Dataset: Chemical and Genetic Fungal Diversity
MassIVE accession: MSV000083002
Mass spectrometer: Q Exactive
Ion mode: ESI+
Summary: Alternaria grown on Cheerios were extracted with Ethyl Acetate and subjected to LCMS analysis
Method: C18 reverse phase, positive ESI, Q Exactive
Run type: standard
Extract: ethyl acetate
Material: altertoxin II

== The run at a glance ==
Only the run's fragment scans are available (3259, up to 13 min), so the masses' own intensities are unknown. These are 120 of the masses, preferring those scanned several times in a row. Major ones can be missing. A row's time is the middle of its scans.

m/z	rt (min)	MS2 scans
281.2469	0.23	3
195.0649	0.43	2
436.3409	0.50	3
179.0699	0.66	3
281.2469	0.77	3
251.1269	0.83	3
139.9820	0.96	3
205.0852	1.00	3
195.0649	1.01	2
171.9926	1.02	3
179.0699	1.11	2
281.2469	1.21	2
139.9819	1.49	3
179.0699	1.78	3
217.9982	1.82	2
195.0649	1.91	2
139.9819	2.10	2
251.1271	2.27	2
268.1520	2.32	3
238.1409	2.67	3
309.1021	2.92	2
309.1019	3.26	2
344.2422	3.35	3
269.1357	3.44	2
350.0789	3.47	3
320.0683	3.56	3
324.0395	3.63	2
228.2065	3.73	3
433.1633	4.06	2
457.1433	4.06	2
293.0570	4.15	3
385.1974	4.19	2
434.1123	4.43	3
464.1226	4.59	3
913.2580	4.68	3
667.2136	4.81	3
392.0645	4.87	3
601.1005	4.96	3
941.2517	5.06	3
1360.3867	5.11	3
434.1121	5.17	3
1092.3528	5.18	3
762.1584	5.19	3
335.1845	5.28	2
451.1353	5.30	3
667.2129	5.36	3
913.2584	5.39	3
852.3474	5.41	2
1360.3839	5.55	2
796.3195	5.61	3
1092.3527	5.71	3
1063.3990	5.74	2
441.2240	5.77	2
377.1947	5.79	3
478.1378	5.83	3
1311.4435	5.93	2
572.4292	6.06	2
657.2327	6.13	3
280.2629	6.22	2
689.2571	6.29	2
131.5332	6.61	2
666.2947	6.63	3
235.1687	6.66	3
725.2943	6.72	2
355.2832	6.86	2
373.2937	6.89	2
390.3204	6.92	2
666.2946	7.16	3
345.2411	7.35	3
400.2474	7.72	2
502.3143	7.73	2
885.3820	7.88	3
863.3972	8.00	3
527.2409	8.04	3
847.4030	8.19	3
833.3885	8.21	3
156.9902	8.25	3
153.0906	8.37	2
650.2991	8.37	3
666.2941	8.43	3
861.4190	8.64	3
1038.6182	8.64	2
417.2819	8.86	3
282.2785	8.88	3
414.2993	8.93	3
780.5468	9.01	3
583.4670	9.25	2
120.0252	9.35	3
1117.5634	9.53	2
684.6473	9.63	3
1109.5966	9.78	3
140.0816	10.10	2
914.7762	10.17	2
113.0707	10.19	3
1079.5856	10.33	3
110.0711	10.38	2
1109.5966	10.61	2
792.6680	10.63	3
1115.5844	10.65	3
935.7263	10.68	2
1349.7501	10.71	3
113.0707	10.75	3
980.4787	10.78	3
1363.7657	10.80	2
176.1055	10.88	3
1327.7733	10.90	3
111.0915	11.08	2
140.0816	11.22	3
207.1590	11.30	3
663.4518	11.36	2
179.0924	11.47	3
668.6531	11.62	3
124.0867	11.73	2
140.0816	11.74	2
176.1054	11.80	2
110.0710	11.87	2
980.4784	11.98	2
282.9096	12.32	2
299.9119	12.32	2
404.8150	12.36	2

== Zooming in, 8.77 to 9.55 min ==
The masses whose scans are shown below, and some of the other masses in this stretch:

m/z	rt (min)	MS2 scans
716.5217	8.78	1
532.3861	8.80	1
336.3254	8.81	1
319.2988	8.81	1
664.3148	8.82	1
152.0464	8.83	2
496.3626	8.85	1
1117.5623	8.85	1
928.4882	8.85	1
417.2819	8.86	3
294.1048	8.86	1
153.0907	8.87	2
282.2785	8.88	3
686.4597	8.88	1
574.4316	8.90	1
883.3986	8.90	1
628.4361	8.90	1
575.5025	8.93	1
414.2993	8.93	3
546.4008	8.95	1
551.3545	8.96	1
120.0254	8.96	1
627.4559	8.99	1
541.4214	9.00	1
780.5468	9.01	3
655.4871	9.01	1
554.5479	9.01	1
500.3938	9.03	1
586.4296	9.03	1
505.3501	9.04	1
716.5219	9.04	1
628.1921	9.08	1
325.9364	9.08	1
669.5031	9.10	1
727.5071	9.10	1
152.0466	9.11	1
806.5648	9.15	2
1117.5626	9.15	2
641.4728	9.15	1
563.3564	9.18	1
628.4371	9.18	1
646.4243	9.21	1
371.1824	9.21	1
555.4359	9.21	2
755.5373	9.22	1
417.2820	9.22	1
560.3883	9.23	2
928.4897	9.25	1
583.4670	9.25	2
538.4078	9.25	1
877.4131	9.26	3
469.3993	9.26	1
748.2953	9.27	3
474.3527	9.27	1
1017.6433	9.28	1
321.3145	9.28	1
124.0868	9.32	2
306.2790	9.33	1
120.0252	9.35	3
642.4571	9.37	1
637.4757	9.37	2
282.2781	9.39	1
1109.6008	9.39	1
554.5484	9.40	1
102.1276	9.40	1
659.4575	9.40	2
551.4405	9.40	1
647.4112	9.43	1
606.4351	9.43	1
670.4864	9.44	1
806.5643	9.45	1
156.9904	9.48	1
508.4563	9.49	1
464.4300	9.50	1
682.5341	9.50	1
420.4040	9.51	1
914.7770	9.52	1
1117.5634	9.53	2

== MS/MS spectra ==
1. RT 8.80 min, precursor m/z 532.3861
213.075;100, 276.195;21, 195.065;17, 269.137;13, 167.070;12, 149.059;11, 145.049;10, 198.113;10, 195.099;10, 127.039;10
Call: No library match. No formula scored well. Low-mass fragments fit 167.070 C9H11O3+, 145.049 C6H9O4+, 127.039 C6H7O3+.

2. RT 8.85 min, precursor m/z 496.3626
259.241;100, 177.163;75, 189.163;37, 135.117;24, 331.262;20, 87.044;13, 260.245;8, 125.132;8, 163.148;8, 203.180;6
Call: C28H50NO6+; most likely C28H46O6 as [M+NH4]+. No structure assigned. Confidence 0.97. Likely class: Prenol lipids.
Peak formulas, by exact mass: m/z 331.262 C22H35O2+; m/z 259.241 C19H31+; m/z 203.180 C15H23+; m/z 189.163 C14H21+; m/z 177.163 C13H21+; m/z 163.148 C12H19+; m/z 135.117 C10H15+; m/z 125.132 C9H17+; m/z 87.044 C4H7O2+

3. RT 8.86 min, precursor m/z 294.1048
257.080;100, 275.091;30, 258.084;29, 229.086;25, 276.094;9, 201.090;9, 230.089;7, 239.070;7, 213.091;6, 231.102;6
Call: Tentatively Altenuene, COc1cc(O)c2c(c1)C1=CC(O)C(O)CC1(C)OC2=O or a related isomer (C15H16O6, [M+H]+). What was isolated is the M+1 isotope of that ion. Confidence 0.51.

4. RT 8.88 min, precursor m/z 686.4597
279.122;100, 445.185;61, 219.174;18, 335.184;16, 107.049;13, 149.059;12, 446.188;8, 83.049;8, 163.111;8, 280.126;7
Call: C40H64NO8+; most likely C40H60O8 as [M+NH4]+. No structure assigned. Confidence 0.96. Likely class: Benzene and substituted derivatives.
Structure candidates for C40H60O8 [M+NH4]+, most likely first: 0.19 CC(C)(C)c1cc(CCC(=O)OCC2(COC(=O)CCc3cc(C(C)(C)C)c(O)c(C(C)(C)C)c3)COCOC2)cc(C(C)(C)C)c1O (in silico); 0.05 CC(COC=O)(COC(=O)CCc1cc(C(C)(C)C)c(O)c(C(C)(C)C)c1)COC(=O)CCc1cc(C(C)(C)C)c(O)c(C(C)(C)C)c1; 0.76 something else
Peak formulas, by exact mass: m/z 445.185 C24H29O8+; m/z 335.184 C19H27O5+; m/z 279.122 C15H19O5+; m/z 219.174 C15H23O+; m/z 163.111 C11H15O+; m/z 149.059 C9H9O2+; m/z 107.049 C7H7O+; m/z 83.049 C5H7O+

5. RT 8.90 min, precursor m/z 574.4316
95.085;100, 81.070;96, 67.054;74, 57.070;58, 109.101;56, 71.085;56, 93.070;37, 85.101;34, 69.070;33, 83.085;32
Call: Best ion formula, uncertain: C31H60NO8+. This spectrum alone may not be enough to confirm it. Confidence 0.51.
Peak formulas, by exact mass: m/z 109.101 C8H13+; m/z 95.085 C7H11+; m/z 93.070 C7H9+; m/z 85.101 C6H13+; m/z 83.085 C6H11+; m/z 81.070 C6H9+; m/z 71.085 C5H11+; m/z 69.070 C5H9+; m/z 67.054 C5H7+; m/z 57.070 C4H9+

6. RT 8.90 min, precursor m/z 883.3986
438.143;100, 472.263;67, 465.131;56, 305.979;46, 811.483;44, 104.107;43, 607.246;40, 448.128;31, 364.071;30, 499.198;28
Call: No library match. No formula scored well. Low-mass fragments fit 104.107 C5H14NO+.

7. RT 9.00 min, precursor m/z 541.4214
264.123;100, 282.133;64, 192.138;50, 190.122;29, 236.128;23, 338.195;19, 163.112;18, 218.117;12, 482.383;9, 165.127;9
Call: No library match. Ranked ion formulas (unconfirmed): C30H57N2O6+ 0.15. Low-mass fragments fit 165.127 C11H17O+, 163.112 C11H15O+.

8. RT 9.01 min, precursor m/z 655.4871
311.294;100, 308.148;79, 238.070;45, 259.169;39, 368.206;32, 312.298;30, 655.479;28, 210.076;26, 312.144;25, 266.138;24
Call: Best ion formula, uncertain: C39H68NaO6+. Another ion of the same compound would help confirm this. Some main peaks are unassigned, so the spectrum may be mixed.

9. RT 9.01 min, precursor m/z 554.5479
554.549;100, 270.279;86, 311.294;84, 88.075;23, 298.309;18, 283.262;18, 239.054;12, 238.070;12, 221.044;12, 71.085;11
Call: Ion formula C35H72NO3+; adduct and structure open. Confidence 0.98.
Peak formulas, by exact mass: m/z 554.549 C35H72NO3+ (precursor); m/z 311.294 C20H39O2+; m/z 298.309 C19H40NO+; m/z 283.262 C18H35O2+; m/z 270.279 C17H36NO+; m/z 71.085 C5H11+

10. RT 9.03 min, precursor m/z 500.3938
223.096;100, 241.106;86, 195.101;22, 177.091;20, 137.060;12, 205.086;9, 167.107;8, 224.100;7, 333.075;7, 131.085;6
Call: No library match. Ranked ion formulas (unconfirmed): C28H54NO6+ 0.79. If C28H54NO6+: peaks explained: 241.106 C12H17O5+, 223.096 C12H15O4+, 205.086 C12H13O3+, 195.101 C11H15O3+, 177.091 C11H13O2+, 167.107 C10H15O2+, 137.060 C8H9O2+, 131.085 C10H11+.

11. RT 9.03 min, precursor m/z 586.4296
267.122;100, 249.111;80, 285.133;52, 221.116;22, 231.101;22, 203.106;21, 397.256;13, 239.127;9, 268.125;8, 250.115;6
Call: Best ion formula, uncertain: C32H60NO8+. Confidence 0.51.
Peak formulas, by exact mass: m/z 285.133 C14H21O6+; m/z 267.122 C14H19O5+; m/z 249.111 C14H17O4+; m/z 239.127 C13H19O4+; m/z 231.101 C14H15O3+; m/z 221.116 C13H17O3+; m/z 203.106 C13H15O2+

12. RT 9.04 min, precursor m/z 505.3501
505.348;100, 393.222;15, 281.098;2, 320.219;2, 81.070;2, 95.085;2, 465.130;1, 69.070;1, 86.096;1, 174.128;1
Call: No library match. No formula scored well. Low-mass fragments fit 174.128 C12H16N+, 95.085 C7H11+, 86.096 C5H12N+, 81.070 C6H9+, 69.070 C5H9+.

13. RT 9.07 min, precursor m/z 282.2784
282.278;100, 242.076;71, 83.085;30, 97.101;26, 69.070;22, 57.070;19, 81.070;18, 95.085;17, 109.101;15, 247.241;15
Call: Ion formula C18H36NO+; adduct and structure open. Confidence 0.99. Likely class: Fatty Acyls.
Peak formulas, by exact mass: m/z 282.278 C18H36NO+ (precursor); m/z 247.241 C18H31+; m/z 109.101 C8H13+; m/z 97.101 C7H13+; m/z 95.085 C7H11+; m/z 83.085 C6H11+; m/z 81.070 C6H9+; m/z 69.070 C5H9+; m/z 57.070 C4H9+

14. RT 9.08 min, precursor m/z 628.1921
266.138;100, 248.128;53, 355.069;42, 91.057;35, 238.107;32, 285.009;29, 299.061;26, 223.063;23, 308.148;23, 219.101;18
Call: Likely siloxane background ion. A better scan would help confirm this. Confidence 0.93.

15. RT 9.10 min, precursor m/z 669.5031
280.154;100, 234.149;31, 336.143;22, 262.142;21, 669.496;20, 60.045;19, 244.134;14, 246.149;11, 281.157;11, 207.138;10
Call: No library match. Ranked ion formulas (unconfirmed): C37H69N2O8+ 0.50. Low-mass fragments fit 60.045 C2H6NO+.

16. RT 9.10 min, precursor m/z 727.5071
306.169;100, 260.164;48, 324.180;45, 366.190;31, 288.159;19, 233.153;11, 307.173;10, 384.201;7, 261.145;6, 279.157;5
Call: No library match. Ranked ion formulas (unconfirmed): C37H72N2NaO10+ 0.09.

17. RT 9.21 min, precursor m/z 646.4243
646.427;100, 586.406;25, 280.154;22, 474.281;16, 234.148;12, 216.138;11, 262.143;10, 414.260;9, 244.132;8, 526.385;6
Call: C35H61NNaO8+; most likely C35H61NO8 as [M+Na]+. No structure assigned. Confidence 0.74.
Peak formulas, by exact mass: m/z 646.427 C35H61NNaO8+ (precursor); m/z 586.406 C33H57NNaO6+; m/z 526.385 C31H53NNaO4+; m/z 474.281 C25H41NNaO6+; m/z 414.260 C23H37NNaO4+; m/z 280.154 C15H22NO4+; m/z 262.143 C15H20NO3+; m/z 244.132 C15H18NO2+; m/z 234.148 C14H20NO2+; m/z 216.138 C14H18NO+

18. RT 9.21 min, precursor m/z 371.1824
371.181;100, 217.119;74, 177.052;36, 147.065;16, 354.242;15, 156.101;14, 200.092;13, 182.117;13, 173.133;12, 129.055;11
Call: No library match. No formula scored well. Low-mass fragments fit 173.133 C13H17+, 156.101 C8H14NO2+, 147.065 C6H11O4+, 129.055 C6H9O3+.

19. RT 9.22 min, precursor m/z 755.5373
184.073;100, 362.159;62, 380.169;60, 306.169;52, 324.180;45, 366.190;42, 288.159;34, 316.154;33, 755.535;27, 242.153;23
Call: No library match. No formula scored well.

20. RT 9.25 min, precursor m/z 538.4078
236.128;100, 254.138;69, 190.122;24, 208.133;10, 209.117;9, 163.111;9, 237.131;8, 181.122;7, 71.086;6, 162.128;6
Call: Best ion formula, uncertain: C31H56NO6+. Another ion of the same compound would help confirm this. Confidence 0.69.
Peak formulas, by exact mass: m/z 254.138 C13H20NO4+; m/z 236.128 C13H18NO3+; m/z 209.117 C12H17O3+; m/z 208.133 C12H18NO2+; m/z 190.122 C12H16NO+; m/z 181.122 C11H17O2+; m/z 163.111 C11H15O+; m/z 162.128 C11H16N+; m/z 71.086 C5H11+

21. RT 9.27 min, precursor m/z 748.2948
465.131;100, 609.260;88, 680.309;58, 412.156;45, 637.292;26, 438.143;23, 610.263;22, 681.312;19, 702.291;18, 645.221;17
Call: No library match. Ranked ion formulas (unconfirmed): C37H50NO13S+ 0.08. Neutral losses: CH2O2 to 702.291.

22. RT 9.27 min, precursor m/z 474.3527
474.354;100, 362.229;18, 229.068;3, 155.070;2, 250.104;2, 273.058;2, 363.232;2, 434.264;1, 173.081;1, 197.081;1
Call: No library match. No formula scored well. Low-mass fragments fit 155.070 C8H11O3+.

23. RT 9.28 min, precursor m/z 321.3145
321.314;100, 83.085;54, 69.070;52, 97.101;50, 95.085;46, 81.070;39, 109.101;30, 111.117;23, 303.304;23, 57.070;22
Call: Ion formula C22H41O+; adduct and structure open. Confidence 1.00. Likely class: Fatty Acyls.
Peak formulas, by exact mass: m/z 321.314 C22H41O+ (precursor); m/z 303.304 C22H39+; m/z 111.117 C8H15+; m/z 109.101 C8H13+; m/z 97.101 C7H13+; m/z 95.085 C7H11+; m/z 83.085 C6H11+; m/z 81.070 C6H9+; m/z 69.070 C5H9+; m/z 57.070 C4H9+

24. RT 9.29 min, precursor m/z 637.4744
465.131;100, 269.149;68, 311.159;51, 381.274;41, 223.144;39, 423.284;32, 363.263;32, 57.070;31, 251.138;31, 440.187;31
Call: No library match. No formula scored well. Low-mass fragments fit 57.070 C4H9+.

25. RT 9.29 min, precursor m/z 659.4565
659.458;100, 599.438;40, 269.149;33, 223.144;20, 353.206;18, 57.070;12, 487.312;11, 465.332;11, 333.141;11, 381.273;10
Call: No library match. No formula scored well. Low-mass fragments fit 57.070 C4H9+.

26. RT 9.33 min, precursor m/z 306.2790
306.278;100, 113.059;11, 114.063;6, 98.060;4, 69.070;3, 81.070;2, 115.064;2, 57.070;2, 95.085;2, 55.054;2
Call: Ion formula C20H36NO+; adduct and structure open. Possibly formed in the source.

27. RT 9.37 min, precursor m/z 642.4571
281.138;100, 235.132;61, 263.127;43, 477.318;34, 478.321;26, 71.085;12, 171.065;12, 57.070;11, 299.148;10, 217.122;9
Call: Best ion formula, uncertain: C35H64NO9+. Another ion of the same compound would help confirm this. Confidence 0.74.
Peak formulas, by exact mass: m/z 299.148 C15H23O6+; m/z 281.138 C15H21O5+; m/z 263.127 C15H19O4+; m/z 235.132 C14H19O3+; m/z 217.122 C14H17O2+; m/z 171.065 C8H11O4+; m/z 71.085 C5H11+; m/z 57.070 C4H9+

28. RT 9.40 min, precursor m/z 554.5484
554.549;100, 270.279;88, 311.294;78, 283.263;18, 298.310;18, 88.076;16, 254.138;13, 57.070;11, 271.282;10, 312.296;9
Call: Ion formula C35H72NO3+; adduct and structure open. Confidence 0.99.
Peak formulas, by exact mass: m/z 554.549 C35H72NO3+ (precursor); m/z 311.294 C20H39O2+; m/z 298.310 C19H40NO+; m/z 283.263 C18H35O2+; m/z 270.279 C17H36NO+; m/z 57.070 C4H9+

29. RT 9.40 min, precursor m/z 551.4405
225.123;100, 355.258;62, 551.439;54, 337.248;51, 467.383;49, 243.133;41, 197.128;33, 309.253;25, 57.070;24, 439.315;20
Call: Best ion formula, uncertain: C32H59N2O5+. Confidence 0.63.
Peak formulas, by exact mass: m/z 551.439 C32H59N2O5+ (precursor); m/z 467.383 C27H51N2O4+; m/z 439.315 C24H43N2O5+; m/z 355.258 C19H35N2O4+; m/z 337.248 C19H33N2O3+; m/z 309.253 C18H33N2O2+; m/z 243.133 C11H19N2O4+; m/z 225.123 C11H17N2O3+; m/z 197.128 C10H17N2O2+; m/z 57.070 C4H9+

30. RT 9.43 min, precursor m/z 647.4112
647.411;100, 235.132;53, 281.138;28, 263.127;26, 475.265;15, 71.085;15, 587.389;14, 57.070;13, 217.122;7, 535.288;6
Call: Best ion formula, uncertain: C35H60NaO9+. Confidence 0.76.
Peak formulas, by exact mass: m/z 647.411 C35H60NaO9+ (precursor); m/z 587.389 C33H56NaO7+; m/z 535.288 C27H44NaO9+; m/z 475.265 C25H40NaO7+; m/z 281.138 C15H21O5+; m/z 263.127 C15H19O4+; m/z 235.132 C14H19O3+; m/z 217.122 C14H17O2+; m/z 71.085 C5H11+; m/z 57.070 C4H9+

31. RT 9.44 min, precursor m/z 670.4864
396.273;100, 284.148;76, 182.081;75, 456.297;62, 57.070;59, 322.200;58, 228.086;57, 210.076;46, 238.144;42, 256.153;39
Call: Best ion formula, uncertain: C37H68NO9+. Confidence 0.59.
Peak formulas, by exact mass: m/z 396.273 C22H38NO5+; m/z 322.200 C18H28NO4+; m/z 284.148 C14H22NO5+; m/z 256.153 C13H22NO4+; m/z 238.144 C13H20NO3+; m/z 228.086 C10H14NO5+; m/z 210.076 C10H12NO4+; m/z 182.081 C9H12NO3+; m/z 57.070 C4H9+

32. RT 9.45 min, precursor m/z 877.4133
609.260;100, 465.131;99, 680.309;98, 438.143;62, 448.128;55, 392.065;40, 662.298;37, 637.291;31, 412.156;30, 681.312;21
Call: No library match. No formula scored well.

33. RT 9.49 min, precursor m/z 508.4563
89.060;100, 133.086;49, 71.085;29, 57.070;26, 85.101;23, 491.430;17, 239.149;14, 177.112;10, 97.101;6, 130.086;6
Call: C28H62NO6+; most likely C28H58O6 as [M+NH4]+. No structure assigned. Confidence 0.92. Likely class: Organooxygen compounds.
Structure candidates for C28H58O6 [M+NH4]+, most likely first: 0.49 2-[2-[2-[2-(2-octadecoxyethoxy)ethoxy]ethoxy]ethoxy]ethanol, CCCCCCCCCCCCCCCCCCOCCOCCOCCOCCOCCO; 0.51 something else
Peak formulas, by exact mass: m/z 491.430 C28H59O6+; m/z 239.149 C10H23O6+; m/z 97.101 C7H13+; m/z 85.101 C6H13+; m/z 71.085 C5H11+; m/z 57.070 C4H9+

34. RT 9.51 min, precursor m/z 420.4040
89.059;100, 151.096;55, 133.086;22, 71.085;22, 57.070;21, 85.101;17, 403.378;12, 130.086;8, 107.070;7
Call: C24H54NO4+; most likely C24H50O4 as [M+NH4]+. No structure assigned. Confidence 0.99. Likely class: Organooxygen compounds.
Structure candidates for C24H50O4 [M+NH4]+, most likely first: 0.46 2-[2-(2-octadecoxyethoxy)ethoxy]ethanol, CCCCCCCCCCCCCCCCCCOCCOCCOCCO; 0.06 CC(C)CCCCCCCCCCCCCCCOCCOCCOCCO (in silico); 0.48 something else
Peak formulas, by exact mass: m/z 403.378 C24H51O4+; m/z 151.096 C6H15O4+; m/z 107.070 C4H11O3+; m/z 85.101 C6H13+; m/z 71.085 C5H11+; m/z 57.070 C4H9+

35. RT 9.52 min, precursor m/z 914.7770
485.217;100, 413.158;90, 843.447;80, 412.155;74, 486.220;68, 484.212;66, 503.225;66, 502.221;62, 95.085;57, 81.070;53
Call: Ion formula C57H104NO7+; adduct and structure open.

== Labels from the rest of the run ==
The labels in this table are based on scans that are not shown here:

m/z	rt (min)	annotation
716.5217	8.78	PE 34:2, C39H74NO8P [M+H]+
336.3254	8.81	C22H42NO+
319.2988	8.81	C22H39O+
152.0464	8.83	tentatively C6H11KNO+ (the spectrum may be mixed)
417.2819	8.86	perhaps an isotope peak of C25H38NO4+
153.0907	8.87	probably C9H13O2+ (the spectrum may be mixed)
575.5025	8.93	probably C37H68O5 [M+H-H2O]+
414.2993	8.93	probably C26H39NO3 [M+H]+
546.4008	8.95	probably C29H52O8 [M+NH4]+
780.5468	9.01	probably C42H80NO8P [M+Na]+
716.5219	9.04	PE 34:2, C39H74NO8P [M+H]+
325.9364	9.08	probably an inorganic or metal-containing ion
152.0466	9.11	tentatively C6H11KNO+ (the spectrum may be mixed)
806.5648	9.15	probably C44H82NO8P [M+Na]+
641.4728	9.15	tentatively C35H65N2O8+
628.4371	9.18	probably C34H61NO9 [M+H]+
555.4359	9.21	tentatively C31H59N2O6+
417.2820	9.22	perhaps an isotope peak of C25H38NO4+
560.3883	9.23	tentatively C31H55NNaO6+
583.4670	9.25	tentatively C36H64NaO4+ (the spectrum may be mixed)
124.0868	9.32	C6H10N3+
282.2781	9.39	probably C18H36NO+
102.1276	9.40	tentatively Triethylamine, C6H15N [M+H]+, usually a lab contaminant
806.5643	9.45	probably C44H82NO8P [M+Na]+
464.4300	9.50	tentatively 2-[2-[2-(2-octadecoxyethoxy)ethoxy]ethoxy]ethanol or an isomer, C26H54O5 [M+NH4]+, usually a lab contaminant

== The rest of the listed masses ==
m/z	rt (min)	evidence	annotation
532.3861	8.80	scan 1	unknown
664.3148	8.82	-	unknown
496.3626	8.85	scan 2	probably C28H46O6 [M+NH4]+
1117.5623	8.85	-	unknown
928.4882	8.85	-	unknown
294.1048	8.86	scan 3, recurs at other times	perhaps an isotope peak of C15H17O6+ (perhaps background, or a peak's tail)
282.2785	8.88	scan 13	C18H36NO+
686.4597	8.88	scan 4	probably C40H60O8 [M+NH4]+
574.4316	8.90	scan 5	tentatively C31H60NO8+
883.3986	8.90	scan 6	unknown
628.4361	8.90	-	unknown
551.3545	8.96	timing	probably [M+Na]+ of the molecule that gives 546.4008 (C29H52O8)
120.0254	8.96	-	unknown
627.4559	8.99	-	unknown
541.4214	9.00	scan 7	unknown
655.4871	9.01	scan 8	tentatively C39H68NaO6+ (the spectrum may be mixed)
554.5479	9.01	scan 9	C35H72NO3+
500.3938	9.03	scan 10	unknown
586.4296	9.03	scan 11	tentatively C32H60NO8+
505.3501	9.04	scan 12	unknown
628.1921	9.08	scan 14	probably a siloxane background ion
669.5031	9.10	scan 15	unknown
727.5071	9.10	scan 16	unknown
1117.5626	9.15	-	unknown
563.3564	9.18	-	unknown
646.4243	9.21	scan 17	probably C35H61NO8 [M+Na]+
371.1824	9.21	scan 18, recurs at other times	unknown (perhaps background, or a peak's tail)
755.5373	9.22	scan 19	unknown
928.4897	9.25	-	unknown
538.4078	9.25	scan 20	tentatively C31H56NO6+
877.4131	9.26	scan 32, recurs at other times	unknown (perhaps background, or a peak's tail)
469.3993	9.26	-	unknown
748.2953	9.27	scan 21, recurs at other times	unknown (perhaps background, or a peak's tail)
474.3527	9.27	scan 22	unknown
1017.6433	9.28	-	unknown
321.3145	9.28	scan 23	C22H41O+
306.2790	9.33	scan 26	probably C20H36NO+
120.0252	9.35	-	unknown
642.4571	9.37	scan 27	tentatively C35H64NO9+
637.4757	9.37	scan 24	unknown
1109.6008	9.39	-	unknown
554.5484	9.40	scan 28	C35H72NO3+
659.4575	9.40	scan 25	unknown
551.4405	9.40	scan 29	tentatively C32H59N2O5+
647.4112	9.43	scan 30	tentatively C35H60NaO9+
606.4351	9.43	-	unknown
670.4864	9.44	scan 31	tentatively C37H68NO9+
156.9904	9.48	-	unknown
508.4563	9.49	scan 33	probably C28H58O6 [M+NH4]+
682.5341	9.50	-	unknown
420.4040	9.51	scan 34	probably C24H50O4 [M+NH4]+
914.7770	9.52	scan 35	probably C57H104NO7+
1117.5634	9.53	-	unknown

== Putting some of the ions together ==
- At 8.95 min, 2 masses probably come from one molecule, C29H52O8: 546.4008 [M+NH4]+ and 551.3545 [M+Na]+.